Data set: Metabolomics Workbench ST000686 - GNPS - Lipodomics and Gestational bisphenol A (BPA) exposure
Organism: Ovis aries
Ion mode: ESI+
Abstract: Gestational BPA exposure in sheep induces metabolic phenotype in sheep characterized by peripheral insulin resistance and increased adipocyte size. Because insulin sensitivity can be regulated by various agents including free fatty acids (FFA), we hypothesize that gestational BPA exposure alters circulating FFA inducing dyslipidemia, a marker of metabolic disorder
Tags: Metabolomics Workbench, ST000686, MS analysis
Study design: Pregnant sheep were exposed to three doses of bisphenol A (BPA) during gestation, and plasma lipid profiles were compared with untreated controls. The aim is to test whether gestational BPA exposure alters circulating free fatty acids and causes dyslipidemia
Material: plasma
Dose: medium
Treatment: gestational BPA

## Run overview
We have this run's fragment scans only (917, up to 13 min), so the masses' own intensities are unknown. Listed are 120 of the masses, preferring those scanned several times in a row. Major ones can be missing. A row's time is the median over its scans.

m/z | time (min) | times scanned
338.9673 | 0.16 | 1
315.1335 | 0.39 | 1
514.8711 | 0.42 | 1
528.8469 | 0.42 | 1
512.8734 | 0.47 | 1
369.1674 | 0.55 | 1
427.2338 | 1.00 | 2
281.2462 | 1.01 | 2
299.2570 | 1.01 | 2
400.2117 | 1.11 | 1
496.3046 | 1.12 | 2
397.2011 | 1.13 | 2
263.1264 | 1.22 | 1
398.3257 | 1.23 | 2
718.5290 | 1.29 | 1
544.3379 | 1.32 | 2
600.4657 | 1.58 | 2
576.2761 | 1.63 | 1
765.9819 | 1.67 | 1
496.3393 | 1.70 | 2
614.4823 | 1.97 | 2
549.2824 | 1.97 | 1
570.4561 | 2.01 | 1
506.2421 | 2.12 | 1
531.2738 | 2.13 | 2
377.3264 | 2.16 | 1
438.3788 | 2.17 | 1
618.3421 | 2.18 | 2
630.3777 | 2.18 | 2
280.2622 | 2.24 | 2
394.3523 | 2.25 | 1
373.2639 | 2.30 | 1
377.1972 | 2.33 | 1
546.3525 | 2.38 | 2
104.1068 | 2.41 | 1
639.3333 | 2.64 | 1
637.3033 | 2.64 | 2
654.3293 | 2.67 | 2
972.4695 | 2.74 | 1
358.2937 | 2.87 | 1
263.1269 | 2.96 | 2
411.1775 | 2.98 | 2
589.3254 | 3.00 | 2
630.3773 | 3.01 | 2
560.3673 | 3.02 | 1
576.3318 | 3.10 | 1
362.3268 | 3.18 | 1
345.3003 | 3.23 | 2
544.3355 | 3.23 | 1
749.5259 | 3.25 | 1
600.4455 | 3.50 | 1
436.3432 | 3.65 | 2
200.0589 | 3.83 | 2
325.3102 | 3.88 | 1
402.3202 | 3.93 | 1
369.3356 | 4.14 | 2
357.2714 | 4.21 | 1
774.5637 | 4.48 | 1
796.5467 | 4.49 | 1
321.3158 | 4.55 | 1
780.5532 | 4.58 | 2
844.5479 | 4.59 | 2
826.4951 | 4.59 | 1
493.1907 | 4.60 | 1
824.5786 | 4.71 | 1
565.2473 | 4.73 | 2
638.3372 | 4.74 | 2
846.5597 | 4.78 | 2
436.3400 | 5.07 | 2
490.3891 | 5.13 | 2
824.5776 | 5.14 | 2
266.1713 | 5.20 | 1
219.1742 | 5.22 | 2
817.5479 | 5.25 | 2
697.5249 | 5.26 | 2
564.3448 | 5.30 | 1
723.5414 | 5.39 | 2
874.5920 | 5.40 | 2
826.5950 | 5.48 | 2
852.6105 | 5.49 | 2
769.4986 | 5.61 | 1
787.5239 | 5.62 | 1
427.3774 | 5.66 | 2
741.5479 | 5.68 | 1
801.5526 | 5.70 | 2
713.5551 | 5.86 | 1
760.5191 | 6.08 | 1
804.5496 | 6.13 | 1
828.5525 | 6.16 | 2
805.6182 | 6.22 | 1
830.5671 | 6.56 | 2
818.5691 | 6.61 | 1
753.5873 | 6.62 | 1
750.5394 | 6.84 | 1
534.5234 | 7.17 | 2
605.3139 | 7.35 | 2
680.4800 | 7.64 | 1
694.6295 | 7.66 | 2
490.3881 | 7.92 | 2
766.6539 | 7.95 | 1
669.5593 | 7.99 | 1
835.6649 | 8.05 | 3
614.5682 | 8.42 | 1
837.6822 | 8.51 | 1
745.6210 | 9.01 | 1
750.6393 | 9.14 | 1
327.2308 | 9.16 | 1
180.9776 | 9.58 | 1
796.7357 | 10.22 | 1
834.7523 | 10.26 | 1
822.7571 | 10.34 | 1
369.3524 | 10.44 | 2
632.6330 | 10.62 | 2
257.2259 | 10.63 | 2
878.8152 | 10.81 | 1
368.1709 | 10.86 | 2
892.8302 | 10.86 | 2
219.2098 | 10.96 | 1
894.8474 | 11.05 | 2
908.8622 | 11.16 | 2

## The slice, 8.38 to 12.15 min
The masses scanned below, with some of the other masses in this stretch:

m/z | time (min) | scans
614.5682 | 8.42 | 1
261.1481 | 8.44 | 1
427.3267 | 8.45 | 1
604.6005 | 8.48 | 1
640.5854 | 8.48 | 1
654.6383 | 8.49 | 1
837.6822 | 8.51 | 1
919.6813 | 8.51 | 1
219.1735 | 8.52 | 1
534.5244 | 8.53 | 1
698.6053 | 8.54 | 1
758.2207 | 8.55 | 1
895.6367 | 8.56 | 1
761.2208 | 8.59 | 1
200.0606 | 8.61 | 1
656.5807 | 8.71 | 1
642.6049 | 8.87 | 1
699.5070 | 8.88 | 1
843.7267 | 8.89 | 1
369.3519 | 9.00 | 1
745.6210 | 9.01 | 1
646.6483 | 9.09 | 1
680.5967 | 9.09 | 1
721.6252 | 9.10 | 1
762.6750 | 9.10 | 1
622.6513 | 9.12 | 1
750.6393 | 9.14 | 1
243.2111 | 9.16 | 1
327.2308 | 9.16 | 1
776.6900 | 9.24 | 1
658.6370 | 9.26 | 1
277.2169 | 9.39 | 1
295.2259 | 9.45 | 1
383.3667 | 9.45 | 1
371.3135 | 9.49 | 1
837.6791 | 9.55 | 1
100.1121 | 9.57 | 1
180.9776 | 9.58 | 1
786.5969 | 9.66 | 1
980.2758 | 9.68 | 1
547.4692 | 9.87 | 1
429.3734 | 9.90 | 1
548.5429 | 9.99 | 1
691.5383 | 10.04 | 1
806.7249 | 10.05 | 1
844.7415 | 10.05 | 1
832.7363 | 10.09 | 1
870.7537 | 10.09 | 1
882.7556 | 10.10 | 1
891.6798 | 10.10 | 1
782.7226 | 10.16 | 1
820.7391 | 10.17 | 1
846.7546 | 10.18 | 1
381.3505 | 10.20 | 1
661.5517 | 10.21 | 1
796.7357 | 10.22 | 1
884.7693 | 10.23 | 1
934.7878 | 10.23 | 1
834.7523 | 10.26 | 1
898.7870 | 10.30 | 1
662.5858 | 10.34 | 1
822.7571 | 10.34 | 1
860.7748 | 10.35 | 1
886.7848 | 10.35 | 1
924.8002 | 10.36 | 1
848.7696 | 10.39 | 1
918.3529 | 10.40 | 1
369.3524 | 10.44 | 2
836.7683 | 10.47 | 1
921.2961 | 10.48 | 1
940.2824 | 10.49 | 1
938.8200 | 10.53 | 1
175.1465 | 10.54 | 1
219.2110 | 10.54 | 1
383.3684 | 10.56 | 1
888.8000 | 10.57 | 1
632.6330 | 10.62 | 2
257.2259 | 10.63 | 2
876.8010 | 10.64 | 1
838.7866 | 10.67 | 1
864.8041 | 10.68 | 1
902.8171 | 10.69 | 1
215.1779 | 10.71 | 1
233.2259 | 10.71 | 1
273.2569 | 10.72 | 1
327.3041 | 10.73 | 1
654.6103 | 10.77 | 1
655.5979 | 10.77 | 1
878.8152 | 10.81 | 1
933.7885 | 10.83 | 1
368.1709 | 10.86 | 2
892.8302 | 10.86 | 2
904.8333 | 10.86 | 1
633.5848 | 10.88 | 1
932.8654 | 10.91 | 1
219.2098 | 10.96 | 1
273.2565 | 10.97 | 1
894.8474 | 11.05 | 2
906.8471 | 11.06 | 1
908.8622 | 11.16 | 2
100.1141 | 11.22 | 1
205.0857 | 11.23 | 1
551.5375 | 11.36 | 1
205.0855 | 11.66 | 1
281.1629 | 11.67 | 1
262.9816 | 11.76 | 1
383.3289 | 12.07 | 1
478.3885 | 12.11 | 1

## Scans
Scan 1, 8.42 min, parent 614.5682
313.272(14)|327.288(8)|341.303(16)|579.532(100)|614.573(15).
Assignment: Tentative: DG 34:0 (C37H72O5, [M+NH4]+). (diacylglycerol)

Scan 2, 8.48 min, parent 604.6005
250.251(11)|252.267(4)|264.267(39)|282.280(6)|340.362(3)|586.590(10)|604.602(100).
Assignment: [M+H-H2O]+ of Cer 18:1;O2/22:0, C40H79NO3 (rule-based lipid annotation).

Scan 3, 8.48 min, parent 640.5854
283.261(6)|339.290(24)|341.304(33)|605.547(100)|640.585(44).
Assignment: Level 3: DG 18:0_18:1 | C39H74O5 | [M+NH4]+. Chain lengths come from the fragments; sn-positions and double-bond positions are open.

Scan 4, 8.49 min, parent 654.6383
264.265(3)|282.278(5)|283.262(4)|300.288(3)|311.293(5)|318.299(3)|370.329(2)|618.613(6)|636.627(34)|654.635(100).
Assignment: Lipid Cer 41:0;O3 (C41H83NO4, [M+H]+); chains and positions are not fixed.

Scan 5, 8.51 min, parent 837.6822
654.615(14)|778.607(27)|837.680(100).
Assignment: Lipid SM 42:1;O2 (C47H95N2O6P, [M+Na]+); chains and positions are not fixed.

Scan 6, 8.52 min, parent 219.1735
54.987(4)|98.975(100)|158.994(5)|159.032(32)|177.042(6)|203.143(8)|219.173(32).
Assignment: Best ion formula, uncertain: C15H23O+. This spectrum alone may not be enough to confirm it. Much of the strong signal is not assigned to this ion.

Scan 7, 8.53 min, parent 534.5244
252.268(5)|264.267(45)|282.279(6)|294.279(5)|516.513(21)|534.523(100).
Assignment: Level 3: Cer 18:1;O2/17:0 | C35H69NO3 | [M+H-H2O]+.

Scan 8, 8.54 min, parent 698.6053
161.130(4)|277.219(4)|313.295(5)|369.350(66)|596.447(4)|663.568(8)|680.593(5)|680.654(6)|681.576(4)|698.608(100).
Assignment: Appears at about the same time as scan 4, and together they fit one molecule, C41H83NO4, as [M+H]+ there and [M+2Na-H]+ here. From this scan alone: C45H80NO4+; most likely C45H76O4 as [M+NH4]+. No structure assigned. Likely class: Steroids and steroid derivatives.

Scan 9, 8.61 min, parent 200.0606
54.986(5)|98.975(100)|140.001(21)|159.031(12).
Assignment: Reads as calcium adduct ion (CaC7H14NO3+).

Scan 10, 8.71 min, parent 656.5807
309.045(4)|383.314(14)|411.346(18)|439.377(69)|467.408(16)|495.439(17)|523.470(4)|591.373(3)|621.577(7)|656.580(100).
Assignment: triacylglycerol; TG 36:0; C39H74O6; [M+NH4]+. Only the total of carbons and double bonds is known.

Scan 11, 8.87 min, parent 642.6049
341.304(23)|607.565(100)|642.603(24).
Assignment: The fragments point to diacylglycerol: DG 18:0_18:0, C39H76O5, [M+NH4]+.

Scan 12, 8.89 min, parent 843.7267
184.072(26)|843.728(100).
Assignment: SM 44:1;O2, C49H99N2O6P, [M+H]+; sphingomyelin by its class-specific fragments. Only the total of carbons and double bonds is known.

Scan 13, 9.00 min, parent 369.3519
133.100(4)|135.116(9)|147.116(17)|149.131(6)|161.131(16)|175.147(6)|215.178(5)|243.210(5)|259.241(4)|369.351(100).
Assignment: Composition C27H45+; not identified further. Likely class: Steroids and steroid derivatives.

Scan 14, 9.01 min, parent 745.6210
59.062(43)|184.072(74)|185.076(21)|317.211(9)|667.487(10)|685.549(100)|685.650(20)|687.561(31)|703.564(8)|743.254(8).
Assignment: Level 3: SM 37:1;O2 | C42H85N2O6P | [M+H]+. Sum composition; the individual chains are not resolved.

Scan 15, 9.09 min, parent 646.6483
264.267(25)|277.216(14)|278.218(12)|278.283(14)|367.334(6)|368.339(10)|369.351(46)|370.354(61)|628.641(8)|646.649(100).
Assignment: Level 3: Cer 43:1;O2 | C43H85NO3 | [M+H-H2O]+.

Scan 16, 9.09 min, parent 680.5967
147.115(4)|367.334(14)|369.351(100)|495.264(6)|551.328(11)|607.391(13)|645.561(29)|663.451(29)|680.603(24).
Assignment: Losses from the precursor: H2O + NH3 to 645.561. C45H78NO3+; most likely C45H74O3 as [M+NH4]+. No structure assigned. Likely class: Steroids and steroid derivatives.

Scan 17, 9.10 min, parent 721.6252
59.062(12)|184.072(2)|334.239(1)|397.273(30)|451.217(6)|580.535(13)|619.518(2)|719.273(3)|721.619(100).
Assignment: Composition C47H81N2O3+; not identified further. Another ion of the same compound would help confirm this.

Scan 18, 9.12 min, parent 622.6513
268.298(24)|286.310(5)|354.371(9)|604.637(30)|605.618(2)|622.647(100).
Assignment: C41H84NO2+; most likely C41H83NO2 as [M+H]+. No structure assigned. Likely class: Fatty Acyls.
Ranked candidates for C41H83NO2 [M+H]+:
- CCCCCCCCCCCCCCCCCCCCCCC(=O)NC(C)C(O)CCCCCCCCCCCCCCC (in silico) (0.19)
- not listed (0.81)

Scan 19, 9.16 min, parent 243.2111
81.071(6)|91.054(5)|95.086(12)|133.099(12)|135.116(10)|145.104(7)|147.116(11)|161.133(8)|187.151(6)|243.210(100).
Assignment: Composition C18H27+; not identified further.

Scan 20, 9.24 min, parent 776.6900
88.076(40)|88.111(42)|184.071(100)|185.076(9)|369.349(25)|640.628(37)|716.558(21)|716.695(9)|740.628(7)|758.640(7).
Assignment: Low-mass fragments fit 88.111 C5H14N+, 88.076 C4H10NO+.

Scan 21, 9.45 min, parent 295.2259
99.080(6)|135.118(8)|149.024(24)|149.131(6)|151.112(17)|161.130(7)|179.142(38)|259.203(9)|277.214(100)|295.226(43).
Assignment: C18H31O3+; most likely C18H30O3 as [M+H]+. No structure assigned.

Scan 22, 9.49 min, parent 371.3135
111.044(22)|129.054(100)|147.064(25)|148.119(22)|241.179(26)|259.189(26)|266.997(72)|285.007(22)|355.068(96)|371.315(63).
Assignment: Not annotated.

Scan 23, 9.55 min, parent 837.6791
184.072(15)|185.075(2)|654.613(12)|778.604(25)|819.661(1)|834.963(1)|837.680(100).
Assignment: Losses from the precursor: C3H9N to 778.604. Probably SM 42:1;O2, C47H95N2O6P, as [M+Na]+.

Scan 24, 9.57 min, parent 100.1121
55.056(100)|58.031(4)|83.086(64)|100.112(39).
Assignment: Losses from the precursor: NH3 to 83.086. Composition C6H14N+; not identified further.

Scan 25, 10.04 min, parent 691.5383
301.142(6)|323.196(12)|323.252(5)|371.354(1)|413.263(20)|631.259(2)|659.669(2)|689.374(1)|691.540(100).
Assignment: Ranked ion formulas (unconfirmed): C37H76N2O7P+ 0.24.

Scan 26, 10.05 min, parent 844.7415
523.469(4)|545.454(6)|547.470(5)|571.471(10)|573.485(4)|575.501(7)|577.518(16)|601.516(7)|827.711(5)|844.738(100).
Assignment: [M+NH4]+ of TG 50:4, C53H94O6 (rule-based lipid annotation).

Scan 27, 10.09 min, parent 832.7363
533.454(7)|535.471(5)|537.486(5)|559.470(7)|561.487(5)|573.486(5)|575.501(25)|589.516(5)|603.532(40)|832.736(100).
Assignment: [M+NH4]+ of TG 49:3, C52H94O6 (rule-based lipid annotation). Only the total of carbons and double bonds is known.

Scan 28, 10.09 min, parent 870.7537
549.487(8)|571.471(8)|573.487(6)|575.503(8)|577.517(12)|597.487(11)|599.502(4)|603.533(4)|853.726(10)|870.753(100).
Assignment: Lipid: TG 52:5 (C55H96O6, [M+NH4]+).

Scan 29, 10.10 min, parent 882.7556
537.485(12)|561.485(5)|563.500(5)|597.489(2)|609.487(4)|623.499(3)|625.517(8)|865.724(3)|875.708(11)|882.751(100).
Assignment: Level 3: TG 53:6 | C56H96O6 | [M+NH4]+. Only the total of carbons and double bonds is known.

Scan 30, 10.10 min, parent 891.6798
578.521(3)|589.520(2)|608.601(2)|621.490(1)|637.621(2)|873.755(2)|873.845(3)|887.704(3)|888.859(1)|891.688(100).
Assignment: Comes out with scan 28, and together they fit one molecule, C55H96O6, as [M+NH4]+ there and [M+K]+ here. That would make the ion C55H96KO6+.

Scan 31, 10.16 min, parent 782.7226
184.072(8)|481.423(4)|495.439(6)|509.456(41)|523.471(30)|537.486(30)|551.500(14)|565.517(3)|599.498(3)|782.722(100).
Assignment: [M+NH4]+ of TG 45:0, C48H92O6 (rule-based lipid annotation).

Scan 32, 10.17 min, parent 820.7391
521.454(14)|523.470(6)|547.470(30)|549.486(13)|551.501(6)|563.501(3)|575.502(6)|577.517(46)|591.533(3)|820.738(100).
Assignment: [M+NH4]+ of TG 48:2, C51H94O6 (rule-based lipid annotation).

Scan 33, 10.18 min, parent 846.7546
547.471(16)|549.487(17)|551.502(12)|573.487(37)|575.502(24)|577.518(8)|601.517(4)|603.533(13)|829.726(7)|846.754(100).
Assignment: Lipid: TG 50:3 (C53H96O6, [M+NH4]+).

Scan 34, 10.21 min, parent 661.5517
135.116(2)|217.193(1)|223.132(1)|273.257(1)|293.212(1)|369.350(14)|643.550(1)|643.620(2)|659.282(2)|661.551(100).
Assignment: Best ion formula, uncertain: C45H73O3+. This scan alone may not settle the call.

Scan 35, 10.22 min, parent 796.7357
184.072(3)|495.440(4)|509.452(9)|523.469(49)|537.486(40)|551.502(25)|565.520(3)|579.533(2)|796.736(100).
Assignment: [M+NH4]+ of TG 46:0, C49H94O6 (rule-based lipid annotation). Only the total of carbons and double bonds is known.

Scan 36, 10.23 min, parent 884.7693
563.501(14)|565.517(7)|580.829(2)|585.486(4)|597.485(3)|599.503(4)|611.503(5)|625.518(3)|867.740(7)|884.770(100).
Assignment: Lipid: TG 53:5 (C56H98O6, [M+NH4]+).

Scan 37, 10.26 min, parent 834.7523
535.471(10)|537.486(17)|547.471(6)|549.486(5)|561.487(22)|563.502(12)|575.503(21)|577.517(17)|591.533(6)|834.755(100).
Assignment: Lipid: TG 49:2 (C52H96O6, [M+NH4]+).

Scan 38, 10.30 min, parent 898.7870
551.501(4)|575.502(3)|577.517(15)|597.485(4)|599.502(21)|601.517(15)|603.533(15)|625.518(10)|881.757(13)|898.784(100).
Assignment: [M+NH4]+ of TG 54:5, C57H100O6 (rule-based lipid annotation).

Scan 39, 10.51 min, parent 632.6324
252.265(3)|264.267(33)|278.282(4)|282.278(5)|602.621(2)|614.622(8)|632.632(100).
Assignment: [M+H-H2O]+ of Cer 18:1;O2/24:0, C42H83NO3 (rule-based lipid annotation). Double-bond positions are not determined.

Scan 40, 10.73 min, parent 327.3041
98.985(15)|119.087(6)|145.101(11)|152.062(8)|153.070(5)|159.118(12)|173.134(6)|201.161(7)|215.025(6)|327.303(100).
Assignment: Low-mass fragments fit 145.101 C11H13+.

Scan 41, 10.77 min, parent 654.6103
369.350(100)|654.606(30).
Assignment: Best ion formula, uncertain: C42H81NNaO2+. Another ion of the same compound would help confirm this.

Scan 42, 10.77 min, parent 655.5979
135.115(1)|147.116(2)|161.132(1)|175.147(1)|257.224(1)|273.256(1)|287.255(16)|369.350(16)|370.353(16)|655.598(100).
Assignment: Low-mass fragments fit 161.132 C12H17+, 147.116 C11H15+.

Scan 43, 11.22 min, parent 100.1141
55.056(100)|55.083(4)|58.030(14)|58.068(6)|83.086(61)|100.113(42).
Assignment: Losses from the precursor: C2H7N to 55.056. Low-mass fragments fit 83.086 C6H11+.

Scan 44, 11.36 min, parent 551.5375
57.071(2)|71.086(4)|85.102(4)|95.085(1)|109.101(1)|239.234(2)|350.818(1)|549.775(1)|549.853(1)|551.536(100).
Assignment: Low-mass fragments fit 109.101 C8H13+, 95.085 C7H11+, 85.102 C6H13+, 71.086 C5H11+.

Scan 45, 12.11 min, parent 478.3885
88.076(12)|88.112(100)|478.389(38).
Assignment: Best ion formula, uncertain: C29H52NO4+.

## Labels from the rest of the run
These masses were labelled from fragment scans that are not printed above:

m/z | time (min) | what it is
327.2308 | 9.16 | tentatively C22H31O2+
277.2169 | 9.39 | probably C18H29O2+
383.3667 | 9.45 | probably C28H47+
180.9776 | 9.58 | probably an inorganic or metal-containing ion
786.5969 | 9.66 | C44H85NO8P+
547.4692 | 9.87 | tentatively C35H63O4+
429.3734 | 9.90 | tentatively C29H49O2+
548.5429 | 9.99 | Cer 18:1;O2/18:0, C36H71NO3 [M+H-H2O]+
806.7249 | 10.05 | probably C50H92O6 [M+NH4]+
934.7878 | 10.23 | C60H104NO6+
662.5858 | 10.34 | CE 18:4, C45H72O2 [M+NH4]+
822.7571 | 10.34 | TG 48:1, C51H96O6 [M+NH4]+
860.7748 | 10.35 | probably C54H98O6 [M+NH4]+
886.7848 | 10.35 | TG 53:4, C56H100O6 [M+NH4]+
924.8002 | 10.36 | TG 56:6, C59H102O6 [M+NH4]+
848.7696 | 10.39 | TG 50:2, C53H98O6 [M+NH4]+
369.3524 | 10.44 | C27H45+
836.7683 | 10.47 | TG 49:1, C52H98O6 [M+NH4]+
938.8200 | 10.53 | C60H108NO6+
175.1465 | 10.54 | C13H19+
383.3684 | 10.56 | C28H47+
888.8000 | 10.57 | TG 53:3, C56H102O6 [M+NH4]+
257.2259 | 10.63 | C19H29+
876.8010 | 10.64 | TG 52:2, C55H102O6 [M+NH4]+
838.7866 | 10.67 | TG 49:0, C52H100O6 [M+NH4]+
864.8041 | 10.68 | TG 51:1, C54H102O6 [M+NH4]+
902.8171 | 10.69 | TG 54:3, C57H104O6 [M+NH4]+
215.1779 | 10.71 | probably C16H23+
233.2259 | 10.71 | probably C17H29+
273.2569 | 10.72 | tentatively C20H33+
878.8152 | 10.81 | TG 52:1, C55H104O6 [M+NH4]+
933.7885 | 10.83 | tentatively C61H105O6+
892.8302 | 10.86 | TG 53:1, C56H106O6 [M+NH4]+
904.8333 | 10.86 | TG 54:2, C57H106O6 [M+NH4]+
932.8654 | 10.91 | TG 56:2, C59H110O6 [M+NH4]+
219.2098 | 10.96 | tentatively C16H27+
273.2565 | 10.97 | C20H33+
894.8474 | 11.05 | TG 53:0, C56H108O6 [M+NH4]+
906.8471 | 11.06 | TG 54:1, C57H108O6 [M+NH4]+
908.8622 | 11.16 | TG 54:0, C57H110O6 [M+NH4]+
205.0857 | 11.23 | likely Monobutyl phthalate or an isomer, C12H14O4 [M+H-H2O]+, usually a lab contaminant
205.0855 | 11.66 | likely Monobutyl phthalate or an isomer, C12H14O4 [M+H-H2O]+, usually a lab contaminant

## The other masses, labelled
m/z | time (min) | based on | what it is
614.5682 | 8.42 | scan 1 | tentatively DG 34:0 or an isomer, C37H72O5 [M+NH4]+
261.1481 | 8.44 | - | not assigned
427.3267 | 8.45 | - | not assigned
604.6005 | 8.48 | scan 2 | Cer 18:1;O2/22:0, C40H79NO3 [M+H-H2O]+
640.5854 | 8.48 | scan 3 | DG 18:0_18:1, C39H74O5 [M+NH4]+
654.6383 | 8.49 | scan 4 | Cer 41:0;O3, C41H83NO4 [M+H]+
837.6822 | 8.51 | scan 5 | SM 42:1;O2, C47H95N2O6P [M+Na]+
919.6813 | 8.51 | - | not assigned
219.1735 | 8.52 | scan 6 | tentatively C15H23O+ (the spectrum may be mixed)
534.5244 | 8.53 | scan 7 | Cer 18:1;O2/17:0, C35H69NO3 [M+H-H2O]+
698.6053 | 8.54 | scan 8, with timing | probably C45H76O4 [M+NH4]+, though it may just be [M+2Na-H]+ of the molecule that gives 654.6383 (Cer 41:0;O3)
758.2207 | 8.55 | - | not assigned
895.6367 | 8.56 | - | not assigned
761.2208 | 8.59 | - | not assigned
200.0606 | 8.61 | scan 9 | probably a calcium adduct ion
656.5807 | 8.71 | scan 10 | TG 36:0, C39H74O6 [M+NH4]+
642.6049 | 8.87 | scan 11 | DG 18:0_18:0, C39H76O5 [M+NH4]+
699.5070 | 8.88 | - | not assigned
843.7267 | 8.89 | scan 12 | SM 44:1;O2, C49H99N2O6P [M+H]+
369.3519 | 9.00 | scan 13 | C27H45+
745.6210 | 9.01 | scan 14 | SM 37:1;O2, C42H85N2O6P [M+H]+
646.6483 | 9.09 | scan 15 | Cer 43:1;O2, C43H85NO3 [M+H-H2O]+
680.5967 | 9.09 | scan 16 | probably C45H74O3 [M+NH4]+
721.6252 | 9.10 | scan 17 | probably C47H81N2O3+
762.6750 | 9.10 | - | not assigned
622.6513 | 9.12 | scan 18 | probably C41H83NO2 [M+H]+
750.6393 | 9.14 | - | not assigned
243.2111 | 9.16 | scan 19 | C18H27+
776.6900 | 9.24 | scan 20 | not assigned
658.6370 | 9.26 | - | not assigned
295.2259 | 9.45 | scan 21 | probably C18H30O3 [M+H]+
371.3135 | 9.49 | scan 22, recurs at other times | not assigned (perhaps background, or a peak's tail)
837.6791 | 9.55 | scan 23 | likely SM 42:1;O2, C47H95N2O6P [M+Na]+
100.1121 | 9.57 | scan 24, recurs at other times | probably C6H14N+ (perhaps background, or a peak's tail)
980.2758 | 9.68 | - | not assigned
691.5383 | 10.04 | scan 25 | not assigned
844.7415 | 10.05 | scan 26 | TG 50:4, C53H94O6 [M+NH4]+
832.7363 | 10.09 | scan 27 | TG 49:3, C52H94O6 [M+NH4]+
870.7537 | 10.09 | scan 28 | TG 52:5, C55H96O6 [M+NH4]+
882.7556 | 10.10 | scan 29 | TG 53:6, C56H96O6 [M+NH4]+
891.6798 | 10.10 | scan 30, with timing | probably [M+K]+ of the molecule that gives 870.7537 (TG 52:5)
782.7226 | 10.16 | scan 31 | TG 45:0, C48H92O6 [M+NH4]+
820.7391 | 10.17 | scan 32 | TG 48:2, C51H94O6 [M+NH4]+
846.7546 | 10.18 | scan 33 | TG 50:3, C53H96O6 [M+NH4]+
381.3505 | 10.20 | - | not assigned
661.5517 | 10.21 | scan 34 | tentatively C45H73O3+
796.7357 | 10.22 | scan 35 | TG 46:0, C49H94O6 [M+NH4]+
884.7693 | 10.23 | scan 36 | TG 53:5, C56H98O6 [M+NH4]+
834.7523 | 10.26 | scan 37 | TG 49:2, C52H96O6 [M+NH4]+
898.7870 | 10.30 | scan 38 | TG 54:5, C57H100O6 [M+NH4]+
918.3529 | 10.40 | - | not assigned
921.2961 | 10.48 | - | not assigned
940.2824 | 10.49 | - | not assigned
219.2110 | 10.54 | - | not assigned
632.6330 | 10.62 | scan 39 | Cer 18:1;O2/24:0, C42H83NO3 [M+H-H2O]+
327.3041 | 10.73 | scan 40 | not assigned
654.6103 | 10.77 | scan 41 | tentatively C42H81NNaO2+
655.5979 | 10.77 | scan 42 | not assigned
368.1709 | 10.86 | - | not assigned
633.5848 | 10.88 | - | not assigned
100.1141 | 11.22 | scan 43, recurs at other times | not assigned (perhaps background, or a peak's tail)
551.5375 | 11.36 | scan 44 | not assigned
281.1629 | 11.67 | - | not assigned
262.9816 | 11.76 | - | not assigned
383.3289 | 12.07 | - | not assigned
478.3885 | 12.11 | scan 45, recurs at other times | tentatively C29H52NO4+ (perhaps background, or a peak's tail)

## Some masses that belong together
- At 10.09 min, 2 masses probably come from one molecule, TG 52:5 (C55H96O6): 870.7537 [M+NH4]+ and 891.6798 [M+K]+.